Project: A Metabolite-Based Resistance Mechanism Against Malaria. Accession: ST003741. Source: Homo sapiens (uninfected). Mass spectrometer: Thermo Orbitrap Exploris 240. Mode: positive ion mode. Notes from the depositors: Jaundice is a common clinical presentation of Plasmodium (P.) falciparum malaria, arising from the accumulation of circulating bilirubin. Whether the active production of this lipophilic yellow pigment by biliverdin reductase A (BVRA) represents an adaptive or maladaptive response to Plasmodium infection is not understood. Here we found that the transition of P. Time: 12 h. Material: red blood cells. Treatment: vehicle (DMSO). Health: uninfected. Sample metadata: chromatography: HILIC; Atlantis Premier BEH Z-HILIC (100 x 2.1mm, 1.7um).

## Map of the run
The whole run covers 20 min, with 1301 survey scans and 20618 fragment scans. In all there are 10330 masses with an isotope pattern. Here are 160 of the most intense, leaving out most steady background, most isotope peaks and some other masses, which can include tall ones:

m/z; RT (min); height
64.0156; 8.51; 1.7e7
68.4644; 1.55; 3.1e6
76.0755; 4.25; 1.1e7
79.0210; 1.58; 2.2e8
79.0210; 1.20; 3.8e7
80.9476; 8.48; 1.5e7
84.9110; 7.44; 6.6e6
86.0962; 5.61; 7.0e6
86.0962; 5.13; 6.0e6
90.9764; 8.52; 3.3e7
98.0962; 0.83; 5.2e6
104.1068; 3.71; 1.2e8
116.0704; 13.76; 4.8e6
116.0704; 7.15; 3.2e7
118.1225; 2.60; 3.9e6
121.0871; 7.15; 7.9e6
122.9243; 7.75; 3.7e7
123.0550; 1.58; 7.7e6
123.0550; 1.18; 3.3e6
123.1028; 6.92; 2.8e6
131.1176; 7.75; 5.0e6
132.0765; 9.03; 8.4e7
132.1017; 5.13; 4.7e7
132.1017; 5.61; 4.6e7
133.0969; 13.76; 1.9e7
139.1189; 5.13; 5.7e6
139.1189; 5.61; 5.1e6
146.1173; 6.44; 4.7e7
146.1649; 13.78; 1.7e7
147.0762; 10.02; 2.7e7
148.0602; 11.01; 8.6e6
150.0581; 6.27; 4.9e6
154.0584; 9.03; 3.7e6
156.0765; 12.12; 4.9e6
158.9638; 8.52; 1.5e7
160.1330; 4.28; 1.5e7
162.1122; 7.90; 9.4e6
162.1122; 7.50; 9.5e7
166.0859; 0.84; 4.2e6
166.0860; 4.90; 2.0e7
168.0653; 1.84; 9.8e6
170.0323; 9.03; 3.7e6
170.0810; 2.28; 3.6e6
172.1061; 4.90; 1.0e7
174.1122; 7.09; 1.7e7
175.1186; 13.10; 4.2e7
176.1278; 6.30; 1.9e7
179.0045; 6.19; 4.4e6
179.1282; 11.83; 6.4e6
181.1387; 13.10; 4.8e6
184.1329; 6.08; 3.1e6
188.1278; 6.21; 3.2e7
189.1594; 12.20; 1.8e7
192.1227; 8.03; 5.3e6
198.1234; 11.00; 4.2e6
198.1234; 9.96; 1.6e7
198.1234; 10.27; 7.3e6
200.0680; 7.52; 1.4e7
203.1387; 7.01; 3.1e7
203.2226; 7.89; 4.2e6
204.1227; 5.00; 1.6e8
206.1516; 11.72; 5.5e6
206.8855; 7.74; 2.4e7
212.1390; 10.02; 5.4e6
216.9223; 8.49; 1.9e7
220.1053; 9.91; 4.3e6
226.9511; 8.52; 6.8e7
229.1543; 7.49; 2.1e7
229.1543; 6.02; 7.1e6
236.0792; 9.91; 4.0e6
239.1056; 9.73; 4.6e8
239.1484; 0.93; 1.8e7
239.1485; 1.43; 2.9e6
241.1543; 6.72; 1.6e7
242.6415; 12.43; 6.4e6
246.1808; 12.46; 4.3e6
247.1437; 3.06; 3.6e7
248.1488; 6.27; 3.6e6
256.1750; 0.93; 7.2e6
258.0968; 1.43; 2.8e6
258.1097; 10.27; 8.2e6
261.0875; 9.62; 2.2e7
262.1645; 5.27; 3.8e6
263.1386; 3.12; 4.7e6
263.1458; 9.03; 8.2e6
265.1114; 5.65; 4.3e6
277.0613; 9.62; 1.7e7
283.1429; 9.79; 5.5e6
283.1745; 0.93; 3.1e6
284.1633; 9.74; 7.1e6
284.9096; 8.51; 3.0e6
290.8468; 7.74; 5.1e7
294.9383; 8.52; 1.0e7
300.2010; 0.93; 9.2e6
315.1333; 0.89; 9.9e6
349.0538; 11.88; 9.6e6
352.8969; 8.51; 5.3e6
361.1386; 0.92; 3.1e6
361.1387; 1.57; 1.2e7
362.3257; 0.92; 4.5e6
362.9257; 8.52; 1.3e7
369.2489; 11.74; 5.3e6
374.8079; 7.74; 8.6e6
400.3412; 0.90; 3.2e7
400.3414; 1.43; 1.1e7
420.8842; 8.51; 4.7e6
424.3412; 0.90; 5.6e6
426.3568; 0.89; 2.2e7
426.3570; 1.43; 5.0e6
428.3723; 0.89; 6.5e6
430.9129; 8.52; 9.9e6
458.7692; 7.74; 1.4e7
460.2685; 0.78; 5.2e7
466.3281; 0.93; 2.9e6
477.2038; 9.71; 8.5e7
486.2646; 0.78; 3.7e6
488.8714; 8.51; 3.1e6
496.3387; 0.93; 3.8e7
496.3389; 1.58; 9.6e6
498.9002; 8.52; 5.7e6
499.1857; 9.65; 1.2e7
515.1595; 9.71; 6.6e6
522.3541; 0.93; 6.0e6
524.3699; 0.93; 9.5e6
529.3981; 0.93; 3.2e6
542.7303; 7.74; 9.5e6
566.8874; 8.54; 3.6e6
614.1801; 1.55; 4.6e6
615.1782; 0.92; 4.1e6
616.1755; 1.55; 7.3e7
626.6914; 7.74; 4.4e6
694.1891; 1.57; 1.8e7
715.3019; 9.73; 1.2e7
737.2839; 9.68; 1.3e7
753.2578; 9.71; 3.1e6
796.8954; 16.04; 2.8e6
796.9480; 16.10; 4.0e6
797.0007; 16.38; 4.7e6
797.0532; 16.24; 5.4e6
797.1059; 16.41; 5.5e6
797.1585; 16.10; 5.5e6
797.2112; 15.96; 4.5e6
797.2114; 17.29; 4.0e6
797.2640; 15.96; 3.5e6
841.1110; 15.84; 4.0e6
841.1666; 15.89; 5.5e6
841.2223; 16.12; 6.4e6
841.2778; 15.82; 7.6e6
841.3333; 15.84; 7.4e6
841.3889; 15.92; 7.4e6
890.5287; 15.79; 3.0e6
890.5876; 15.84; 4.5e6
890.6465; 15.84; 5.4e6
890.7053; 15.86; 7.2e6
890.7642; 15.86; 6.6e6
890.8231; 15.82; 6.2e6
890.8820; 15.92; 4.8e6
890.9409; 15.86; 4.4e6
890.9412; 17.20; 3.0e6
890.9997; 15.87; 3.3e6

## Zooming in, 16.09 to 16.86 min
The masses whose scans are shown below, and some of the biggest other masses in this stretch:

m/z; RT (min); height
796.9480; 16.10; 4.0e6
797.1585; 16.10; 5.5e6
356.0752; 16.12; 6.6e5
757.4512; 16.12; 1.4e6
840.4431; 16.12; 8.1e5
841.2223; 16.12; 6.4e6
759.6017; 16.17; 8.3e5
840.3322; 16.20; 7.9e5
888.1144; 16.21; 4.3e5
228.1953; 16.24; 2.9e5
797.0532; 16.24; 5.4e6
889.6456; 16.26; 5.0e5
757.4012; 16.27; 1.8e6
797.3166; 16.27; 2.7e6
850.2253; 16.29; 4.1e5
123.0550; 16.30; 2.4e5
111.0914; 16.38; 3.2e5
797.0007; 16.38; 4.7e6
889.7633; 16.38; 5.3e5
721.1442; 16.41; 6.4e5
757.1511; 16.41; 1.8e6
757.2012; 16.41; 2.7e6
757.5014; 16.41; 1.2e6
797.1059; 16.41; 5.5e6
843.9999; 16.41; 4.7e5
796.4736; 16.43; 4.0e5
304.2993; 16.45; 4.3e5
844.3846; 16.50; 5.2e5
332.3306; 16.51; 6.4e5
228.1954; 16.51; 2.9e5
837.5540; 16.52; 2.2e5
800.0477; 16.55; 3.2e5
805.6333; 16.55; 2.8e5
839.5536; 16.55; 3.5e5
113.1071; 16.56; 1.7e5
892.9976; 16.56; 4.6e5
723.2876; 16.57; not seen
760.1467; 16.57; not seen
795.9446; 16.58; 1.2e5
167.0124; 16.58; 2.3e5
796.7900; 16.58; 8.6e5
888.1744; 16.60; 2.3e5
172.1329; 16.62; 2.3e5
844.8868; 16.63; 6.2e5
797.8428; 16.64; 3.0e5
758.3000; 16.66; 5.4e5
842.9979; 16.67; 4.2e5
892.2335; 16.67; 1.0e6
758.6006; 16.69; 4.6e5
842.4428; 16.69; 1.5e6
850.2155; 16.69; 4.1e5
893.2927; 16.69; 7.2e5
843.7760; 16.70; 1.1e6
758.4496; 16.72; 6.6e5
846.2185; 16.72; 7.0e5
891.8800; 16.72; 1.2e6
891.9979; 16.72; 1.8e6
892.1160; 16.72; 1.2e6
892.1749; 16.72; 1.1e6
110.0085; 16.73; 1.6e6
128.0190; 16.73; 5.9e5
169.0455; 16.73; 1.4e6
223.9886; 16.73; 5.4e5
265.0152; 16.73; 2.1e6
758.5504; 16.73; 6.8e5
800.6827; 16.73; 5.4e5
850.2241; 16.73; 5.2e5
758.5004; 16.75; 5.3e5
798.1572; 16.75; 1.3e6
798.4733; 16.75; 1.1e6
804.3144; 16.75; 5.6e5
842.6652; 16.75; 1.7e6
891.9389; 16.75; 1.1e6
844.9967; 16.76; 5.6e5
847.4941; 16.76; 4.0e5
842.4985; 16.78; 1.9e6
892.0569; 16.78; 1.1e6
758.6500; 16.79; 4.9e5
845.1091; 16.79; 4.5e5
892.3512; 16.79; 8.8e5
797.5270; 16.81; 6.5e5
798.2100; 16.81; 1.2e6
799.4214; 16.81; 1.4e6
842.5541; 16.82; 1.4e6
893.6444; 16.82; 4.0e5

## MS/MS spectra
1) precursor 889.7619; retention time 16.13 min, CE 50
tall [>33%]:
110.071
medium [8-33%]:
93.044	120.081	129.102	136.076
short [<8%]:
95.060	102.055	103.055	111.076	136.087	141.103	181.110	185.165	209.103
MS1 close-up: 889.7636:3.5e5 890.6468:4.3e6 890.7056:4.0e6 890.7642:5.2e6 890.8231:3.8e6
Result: Small ions: 141.103 C7H13N2O+, 136.076 C8H10NO+, 129.102 C6H13N2O+, 120.081 C8H10N+, 110.071 C5H8N3+, 93.044 C5H5N2+. The spectrum may be mixed.

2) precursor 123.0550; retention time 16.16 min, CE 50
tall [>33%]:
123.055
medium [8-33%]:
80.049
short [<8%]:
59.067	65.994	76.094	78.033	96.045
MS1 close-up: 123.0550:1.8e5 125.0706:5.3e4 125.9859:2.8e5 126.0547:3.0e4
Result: [M+H]+ of C6H6N2O; a weak lead is Nicotinamide, NC(=O)c1cccnc1 or something close to it. Likely class: Pyridines and derivatives.
Candidates for C6H6N2O [M+H]+, with the chance of each: Nicotinamide, NC(=O)c1cccnc1: 42%; Isonicotinamide, NC(=O)c1ccncc1: 5%; not listed: 53%
Assigned peaks: 123.055 C6H7N2O+ precursor; 96.045 C5H6NO+; 80.049 C5H6N+; 78.033 C5H4N+

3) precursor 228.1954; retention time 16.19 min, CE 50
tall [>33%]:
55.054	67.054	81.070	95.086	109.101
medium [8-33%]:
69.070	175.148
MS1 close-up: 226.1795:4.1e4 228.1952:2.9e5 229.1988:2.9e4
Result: The ion is C13H26NO2+.
Assigned peaks: 175.148 C13H19+; 109.101 C8H13+; 95.086 C7H11+; 81.070 C6H9+; 69.070 C5H9+; 67.054 C5H7+; 55.054 C4H7+

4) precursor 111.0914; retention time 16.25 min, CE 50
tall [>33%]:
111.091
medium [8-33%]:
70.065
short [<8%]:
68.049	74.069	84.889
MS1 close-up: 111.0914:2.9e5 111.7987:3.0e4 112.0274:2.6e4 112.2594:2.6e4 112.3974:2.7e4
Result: The ion is C6H11N2+.
Assigned peaks: 111.091 C6H11N2+ precursor; 70.065 C4H8N+; 68.049 C4H6N+

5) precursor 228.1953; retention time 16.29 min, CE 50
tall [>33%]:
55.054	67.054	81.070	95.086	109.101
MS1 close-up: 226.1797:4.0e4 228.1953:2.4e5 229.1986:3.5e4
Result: The ion is C13H26NO2+.
Assigned peaks: 109.101 C8H13+; 95.086 C7H11+; 81.070 C6H9+; 67.054 C5H7+; 55.054 C4H7+

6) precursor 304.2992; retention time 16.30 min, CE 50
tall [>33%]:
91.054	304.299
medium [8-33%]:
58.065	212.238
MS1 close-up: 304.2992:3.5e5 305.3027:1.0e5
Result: [M]+ of C21H38N: Benzododecinium, CCCCCCCCCCCC[N+](C)(C)Cc1ccccc1, or an isomer much like it. Likely class: Benzene and substituted derivatives.
Assigned peaks: 304.299 C21H38N+ precursor; 212.238 C14H30N+; 91.054 C7H7+; 58.065 C3H8N+

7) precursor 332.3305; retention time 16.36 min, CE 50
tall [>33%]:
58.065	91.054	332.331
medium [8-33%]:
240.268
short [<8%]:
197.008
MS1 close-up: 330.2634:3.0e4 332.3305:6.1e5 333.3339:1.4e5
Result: [M]+ of C23H42N: Benzyl-dimethyl-tetradecylammonium, CCCCCCCCCCCCCC[N+](C)(C)Cc1ccccc1, or an isomer much like it. Likely class: Benzene and substituted derivatives.
Assigned peaks: 332.331 C23H42N+ precursor; 240.268 C16H34N+; 91.054 C7H7+; 58.065 C3H8N+

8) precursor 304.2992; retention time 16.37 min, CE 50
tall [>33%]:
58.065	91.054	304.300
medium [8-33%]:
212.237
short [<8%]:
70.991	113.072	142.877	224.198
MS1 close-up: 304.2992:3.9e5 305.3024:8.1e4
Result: The ion is C21H38N+. Likely class: Benzene and substituted derivatives.
Assigned peaks: 304.300 C21H38N+ precursor; 212.237 C14H30N+; 91.054 C7H7+; 58.065 C3H8N+

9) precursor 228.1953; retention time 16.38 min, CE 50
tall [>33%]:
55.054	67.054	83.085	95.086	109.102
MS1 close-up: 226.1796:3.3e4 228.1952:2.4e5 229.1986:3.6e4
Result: The ion is C13H26NO2+.
Assigned peaks: 109.102 C8H13+; 95.086 C7H11+; 83.085 C6H11+; 67.054 C5H7+; 55.054 C4H7+

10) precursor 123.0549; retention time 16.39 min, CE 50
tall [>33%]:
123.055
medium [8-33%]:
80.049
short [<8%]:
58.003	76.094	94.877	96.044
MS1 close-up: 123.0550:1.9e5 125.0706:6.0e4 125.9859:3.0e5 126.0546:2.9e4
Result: Likely formula C6H6N2O ([M+H]+, ion C6H7N2O+).
Assigned peaks: 123.055 C6H7N2O+ precursor; 96.044 C5H6NO+; 80.049 C5H6N+

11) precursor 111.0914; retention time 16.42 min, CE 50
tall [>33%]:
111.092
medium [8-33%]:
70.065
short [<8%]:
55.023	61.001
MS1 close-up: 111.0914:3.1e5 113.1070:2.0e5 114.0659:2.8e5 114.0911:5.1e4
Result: The ion is C6H11N2+.
Assigned peaks: 111.092 C6H11N2+ precursor; 70.065 C4H8N+

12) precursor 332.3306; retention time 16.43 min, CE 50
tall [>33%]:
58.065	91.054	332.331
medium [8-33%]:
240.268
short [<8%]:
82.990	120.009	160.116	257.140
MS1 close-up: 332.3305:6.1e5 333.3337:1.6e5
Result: The ion is C23H42N+. Likely class: Benzene and substituted derivatives.
Assigned peaks: 332.331 C23H42N+ precursor; 240.268 C16H34N+; 91.054 C7H7+; 58.065 C3H8N+

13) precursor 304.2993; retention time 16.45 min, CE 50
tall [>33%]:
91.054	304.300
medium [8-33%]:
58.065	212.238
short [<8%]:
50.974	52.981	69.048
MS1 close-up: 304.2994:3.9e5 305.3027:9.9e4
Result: [M]+ of C21H38N: Benzododecinium, CCCCCCCCCCCC[N+](C)(C)Cc1ccccc1, or an isomer much like it. Likely class: Benzene and substituted derivatives.
Assigned peaks: 304.300 C21H38N+ precursor; 212.238 C14H30N+; 91.054 C7H7+; 58.065 C3H8N+

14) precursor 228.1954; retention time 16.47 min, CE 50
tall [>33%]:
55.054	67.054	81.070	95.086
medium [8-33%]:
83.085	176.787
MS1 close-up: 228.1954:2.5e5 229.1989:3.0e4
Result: The ion is C13H26NO2+.
Assigned peaks: 95.086 C7H11+; 83.085 C6H11+; 81.070 C6H9+; 67.054 C5H7+; 55.054 C4H7+

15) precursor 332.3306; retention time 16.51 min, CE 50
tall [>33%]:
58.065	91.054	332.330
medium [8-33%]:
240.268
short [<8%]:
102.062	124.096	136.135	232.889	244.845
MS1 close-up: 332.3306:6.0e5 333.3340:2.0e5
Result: The ion is C23H42N+. Likely class: Benzene and substituted derivatives.
Assigned peaks: 332.330 C23H42N+ precursor; 240.268 C16H34N+; 91.054 C7H7+; 58.065 C3H8N+

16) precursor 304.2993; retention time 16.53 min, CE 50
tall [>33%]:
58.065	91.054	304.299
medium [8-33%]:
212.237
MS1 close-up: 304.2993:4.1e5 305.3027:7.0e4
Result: [M]+ of C21H38N: Benzododecinium, CCCCCCCCCCCC[N+](C)(C)Cc1ccccc1, or an isomer much like it.
Assigned peaks: 304.299 C21H38N+ precursor; 212.237 C14H30N+; 91.054 C7H7+; 58.065 C3H8N+

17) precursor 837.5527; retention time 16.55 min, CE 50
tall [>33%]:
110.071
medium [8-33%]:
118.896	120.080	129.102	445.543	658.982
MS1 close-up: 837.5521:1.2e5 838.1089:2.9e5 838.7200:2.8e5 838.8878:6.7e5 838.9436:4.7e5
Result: Small ions: 129.102 C6H13N2O+, 120.080 C8H10N+, 110.071 C5H8N3+. The spectrum may be mixed.

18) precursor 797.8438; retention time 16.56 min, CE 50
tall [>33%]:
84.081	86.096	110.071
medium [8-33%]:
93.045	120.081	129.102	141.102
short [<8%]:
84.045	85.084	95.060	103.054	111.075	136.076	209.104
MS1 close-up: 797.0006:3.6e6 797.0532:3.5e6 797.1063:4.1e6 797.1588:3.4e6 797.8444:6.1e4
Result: Small ions: 141.102 C7H13N2O+, 136.076 C8H10NO+, 129.102 C6H13N2O+, 120.081 C8H10N+, 110.071 C5H8N3+, 103.054 C8H7+, 93.045 C5H5N2+, 86.096 C5H12N+, 84.081 C5H10N+, 84.045 C4H6NO+. The spectrum may be mixed.

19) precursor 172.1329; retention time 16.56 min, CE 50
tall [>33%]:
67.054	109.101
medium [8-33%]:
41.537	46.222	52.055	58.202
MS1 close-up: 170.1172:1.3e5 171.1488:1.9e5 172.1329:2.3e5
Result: The ion is C9H18NO2+.
Assigned peaks: 109.101 C8H13+; 67.054 C5H7+

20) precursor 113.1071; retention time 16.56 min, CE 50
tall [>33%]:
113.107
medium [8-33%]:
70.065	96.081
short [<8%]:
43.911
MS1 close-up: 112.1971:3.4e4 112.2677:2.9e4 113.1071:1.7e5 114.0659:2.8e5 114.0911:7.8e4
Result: Likely formula C6H12N2 ([M+H]+, ion C6H13N2+). The spectrum may be mixed.
Assigned peaks: 113.107 C6H13N2+ precursor; 96.081 C6H10N+; 70.065 C4H8N+

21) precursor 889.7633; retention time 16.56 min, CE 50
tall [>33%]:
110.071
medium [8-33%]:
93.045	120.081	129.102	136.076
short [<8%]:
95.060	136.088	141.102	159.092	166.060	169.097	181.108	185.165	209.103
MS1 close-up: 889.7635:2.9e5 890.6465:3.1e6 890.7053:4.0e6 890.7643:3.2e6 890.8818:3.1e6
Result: Small ions: 141.102 C7H13N2O+, 136.076 C8H10NO+, 129.102 C6H13N2O+, 120.081 C8H10N+, 110.071 C5H8N3+, 93.045 C5H5N2+. The spectrum may be mixed.

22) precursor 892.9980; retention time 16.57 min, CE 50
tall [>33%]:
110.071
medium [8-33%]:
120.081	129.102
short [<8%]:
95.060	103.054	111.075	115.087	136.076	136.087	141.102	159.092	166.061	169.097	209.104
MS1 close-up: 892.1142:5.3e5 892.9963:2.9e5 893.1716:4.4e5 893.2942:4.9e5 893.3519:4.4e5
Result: Small ions: 169.097 C8H13N2O2+, 159.092 C10H11N2+, 141.102 C7H13N2O+, 136.076 C8H10NO+, 129.102 C6H13N2O+, 120.081 C8H10N+, 110.071 C5H8N3+, 95.060 C5H7N2+. The spectrum may be mixed.

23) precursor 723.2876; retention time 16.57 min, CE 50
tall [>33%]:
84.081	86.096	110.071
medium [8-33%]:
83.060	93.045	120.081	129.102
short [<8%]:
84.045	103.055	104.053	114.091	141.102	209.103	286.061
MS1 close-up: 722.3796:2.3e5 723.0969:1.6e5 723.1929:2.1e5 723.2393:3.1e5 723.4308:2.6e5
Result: Small ions: 129.102 C6H13N2O+, 120.081 C8H10N+, 114.091 C6H12NO+, 110.071 C5H8N3+, 103.055 C8H7+, 93.045 C5H5N2+, 86.096 C5H12N+, 84.081 C5H10N+, 84.045 C4H6NO+, 83.060 C4H7N2+. Formula candidates: C37H47N4O7S2+, score 0.16.

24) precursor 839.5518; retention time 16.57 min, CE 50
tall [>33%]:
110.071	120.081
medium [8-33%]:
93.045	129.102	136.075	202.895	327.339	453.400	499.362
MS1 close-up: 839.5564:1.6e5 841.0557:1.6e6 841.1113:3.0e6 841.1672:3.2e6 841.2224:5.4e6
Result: Small ions: 136.075 C8H10NO+, 129.102 C6H13N2O+, 120.081 C8H10N+, 110.071 C5H8N3+, 93.045 C5H5N2+. The spectrum may be mixed.

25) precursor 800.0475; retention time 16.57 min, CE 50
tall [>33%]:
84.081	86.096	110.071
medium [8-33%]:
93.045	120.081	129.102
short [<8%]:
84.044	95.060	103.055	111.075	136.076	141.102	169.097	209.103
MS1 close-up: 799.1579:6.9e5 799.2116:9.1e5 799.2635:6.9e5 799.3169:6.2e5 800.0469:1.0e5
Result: Small ions: 169.097 C8H13N2O2+, 141.102 C7H13N2O+, 136.076 C8H10NO+, 129.102 C6H13N2O+, 120.081 C8H10N+, 110.071 C5H8N3+, 103.055 C8H7+, 95.060 C5H7N2+, 93.045 C5H5N2+, 86.096 C5H12N+, 84.081 C5H10N+, 84.044 C4H6NO+. The spectrum may be mixed.

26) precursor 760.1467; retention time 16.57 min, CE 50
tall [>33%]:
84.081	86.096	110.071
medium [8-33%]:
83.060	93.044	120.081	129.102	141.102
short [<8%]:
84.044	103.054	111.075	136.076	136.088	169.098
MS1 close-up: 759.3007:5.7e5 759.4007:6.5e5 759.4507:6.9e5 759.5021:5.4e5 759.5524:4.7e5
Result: Small ions: 141.102 C7H13N2O+, 136.076 C8H10NO+, 129.102 C6H13N2O+, 120.081 C8H10N+, 110.071 C5H8N3+, 103.054 C8H7+, 93.044 C5H5N2+, 86.096 C5H12N+, 84.081 C5H10N+, 84.044 C4H6NO+, 83.060 C4H7N2+.

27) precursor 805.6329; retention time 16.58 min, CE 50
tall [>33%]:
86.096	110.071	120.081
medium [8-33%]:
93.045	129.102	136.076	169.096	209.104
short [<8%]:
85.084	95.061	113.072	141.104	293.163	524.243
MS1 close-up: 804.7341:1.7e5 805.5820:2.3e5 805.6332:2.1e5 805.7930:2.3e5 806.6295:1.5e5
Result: Small ions: 136.076 C8H10NO+, 129.102 C6H13N2O+, 120.081 C8H10N+, 110.071 C5H8N3+, 93.045 C5H5N2+, 86.096 C5H12N+. The spectrum may be mixed.

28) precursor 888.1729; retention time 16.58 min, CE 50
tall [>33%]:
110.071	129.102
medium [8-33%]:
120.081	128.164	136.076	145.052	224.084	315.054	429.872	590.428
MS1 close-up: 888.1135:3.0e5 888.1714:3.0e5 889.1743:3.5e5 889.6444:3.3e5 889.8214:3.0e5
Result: Small ions: 136.076 C8H10NO+, 129.102 C6H13N2O+, 120.081 C8H10N+, 110.071 C5H8N3+. The spectrum may be mixed.

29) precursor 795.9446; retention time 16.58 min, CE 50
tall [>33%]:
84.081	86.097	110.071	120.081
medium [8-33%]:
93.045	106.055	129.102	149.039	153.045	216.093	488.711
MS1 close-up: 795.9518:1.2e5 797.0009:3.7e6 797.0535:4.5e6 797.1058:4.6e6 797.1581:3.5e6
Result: Small ions: 129.102 C6H13N2O+, 120.081 C8H10N+, 110.071 C5H8N3+, 93.045 C5H5N2+, 86.097 C5H12N+, 84.081 C5H10N+. The spectrum may be mixed.

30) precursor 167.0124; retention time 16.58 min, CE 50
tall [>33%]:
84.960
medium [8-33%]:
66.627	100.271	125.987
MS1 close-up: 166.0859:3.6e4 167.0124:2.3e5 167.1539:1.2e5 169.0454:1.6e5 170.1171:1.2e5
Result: Likely calcium adduct ion: CaC5H7N2O2+. A better scan would help confirm this.

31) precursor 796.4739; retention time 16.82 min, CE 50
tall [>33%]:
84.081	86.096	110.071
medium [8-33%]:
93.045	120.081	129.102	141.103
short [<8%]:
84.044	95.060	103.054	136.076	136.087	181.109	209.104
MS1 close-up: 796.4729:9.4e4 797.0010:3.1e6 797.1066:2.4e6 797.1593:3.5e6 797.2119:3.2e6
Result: Small ions: 141.103 C7H13N2O+, 136.076 C8H10NO+, 129.102 C6H13N2O+, 120.081 C8H10N+, 110.071 C5H8N3+, 103.054 C8H7+, 93.045 C5H5N2+, 86.096 C5H12N+, 84.081 C5H10N+, 84.044 C4H6NO+. The spectrum may be mixed.

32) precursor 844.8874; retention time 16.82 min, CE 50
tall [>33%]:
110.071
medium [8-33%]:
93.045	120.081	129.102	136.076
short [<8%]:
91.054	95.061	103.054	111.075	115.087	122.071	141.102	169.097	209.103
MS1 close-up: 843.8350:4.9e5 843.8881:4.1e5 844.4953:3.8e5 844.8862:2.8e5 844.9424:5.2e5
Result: Small ions: 169.097 C8H13N2O2+, 141.102 C7H13N2O+, 136.076 C8H10NO+, 129.102 C6H13N2O+, 120.081 C8H10N+, 110.071 C5H8N3+, 103.054 C8H7+, 93.045 C5H5N2+, 91.054 C7H7+. The spectrum may be mixed.

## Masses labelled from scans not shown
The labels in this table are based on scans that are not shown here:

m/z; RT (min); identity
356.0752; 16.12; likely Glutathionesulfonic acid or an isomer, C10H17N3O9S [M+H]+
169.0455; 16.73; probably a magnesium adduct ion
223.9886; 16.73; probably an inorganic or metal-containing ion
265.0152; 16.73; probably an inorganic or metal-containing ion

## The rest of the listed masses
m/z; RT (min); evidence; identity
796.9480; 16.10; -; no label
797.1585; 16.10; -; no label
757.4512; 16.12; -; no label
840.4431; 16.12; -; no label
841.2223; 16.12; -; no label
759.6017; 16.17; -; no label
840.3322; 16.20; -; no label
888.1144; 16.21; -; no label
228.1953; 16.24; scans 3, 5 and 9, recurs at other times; C13H26NO2+ (perhaps background, or a peak's tail)
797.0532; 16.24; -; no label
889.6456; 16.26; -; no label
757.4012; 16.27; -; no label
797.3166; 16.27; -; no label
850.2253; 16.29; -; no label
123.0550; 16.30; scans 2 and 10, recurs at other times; tentatively Nicotinamide or an isomer, C6H6N2O [M+H]+ (perhaps background, or a peak's tail)
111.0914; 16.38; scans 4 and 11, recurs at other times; C6H11N2+ (perhaps background, or a peak's tail)
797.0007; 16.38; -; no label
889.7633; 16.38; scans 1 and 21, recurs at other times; no label (perhaps background, or a peak's tail)
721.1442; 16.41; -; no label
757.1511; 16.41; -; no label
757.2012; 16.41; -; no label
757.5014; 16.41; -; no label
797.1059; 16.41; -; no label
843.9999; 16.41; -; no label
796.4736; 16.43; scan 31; no label
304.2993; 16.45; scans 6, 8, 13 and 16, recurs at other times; Benzododecinium or an isomer, C21H38N [M]+, usually a lab contaminant (perhaps background, or a peak's tail)
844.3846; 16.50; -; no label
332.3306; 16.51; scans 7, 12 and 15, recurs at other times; Benzyl-dimethyl-tetradecylammonium or an isomer, C23H42N [M]+, usually a lab contaminant (perhaps background, or a peak's tail)
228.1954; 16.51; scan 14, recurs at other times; C13H26NO2+ (perhaps background, or a peak's tail)
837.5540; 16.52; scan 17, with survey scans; probably an isotope peak of 837.2173
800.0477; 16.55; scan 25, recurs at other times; no label (perhaps background, or a peak's tail)
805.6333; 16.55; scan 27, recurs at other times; no label (perhaps background, or a peak's tail)
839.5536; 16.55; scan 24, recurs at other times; no label (perhaps background, or a peak's tail)
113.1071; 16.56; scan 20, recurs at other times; probably C6H12N2 [M+H]+ (the spectrum may be mixed) (perhaps background, or a peak's tail)
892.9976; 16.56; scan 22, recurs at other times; no label (perhaps background, or a peak's tail)
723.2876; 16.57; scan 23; no label
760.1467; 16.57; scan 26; no label
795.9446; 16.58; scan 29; no label
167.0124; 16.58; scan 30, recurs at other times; probably a calcium adduct ion (perhaps background, or a peak's tail)
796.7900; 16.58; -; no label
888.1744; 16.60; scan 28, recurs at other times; no label (perhaps background, or a peak's tail)
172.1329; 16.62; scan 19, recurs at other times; C9H18NO2+ (perhaps background, or a peak's tail)
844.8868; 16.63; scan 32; no label
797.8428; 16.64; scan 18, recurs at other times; no label (perhaps background, or a peak's tail)
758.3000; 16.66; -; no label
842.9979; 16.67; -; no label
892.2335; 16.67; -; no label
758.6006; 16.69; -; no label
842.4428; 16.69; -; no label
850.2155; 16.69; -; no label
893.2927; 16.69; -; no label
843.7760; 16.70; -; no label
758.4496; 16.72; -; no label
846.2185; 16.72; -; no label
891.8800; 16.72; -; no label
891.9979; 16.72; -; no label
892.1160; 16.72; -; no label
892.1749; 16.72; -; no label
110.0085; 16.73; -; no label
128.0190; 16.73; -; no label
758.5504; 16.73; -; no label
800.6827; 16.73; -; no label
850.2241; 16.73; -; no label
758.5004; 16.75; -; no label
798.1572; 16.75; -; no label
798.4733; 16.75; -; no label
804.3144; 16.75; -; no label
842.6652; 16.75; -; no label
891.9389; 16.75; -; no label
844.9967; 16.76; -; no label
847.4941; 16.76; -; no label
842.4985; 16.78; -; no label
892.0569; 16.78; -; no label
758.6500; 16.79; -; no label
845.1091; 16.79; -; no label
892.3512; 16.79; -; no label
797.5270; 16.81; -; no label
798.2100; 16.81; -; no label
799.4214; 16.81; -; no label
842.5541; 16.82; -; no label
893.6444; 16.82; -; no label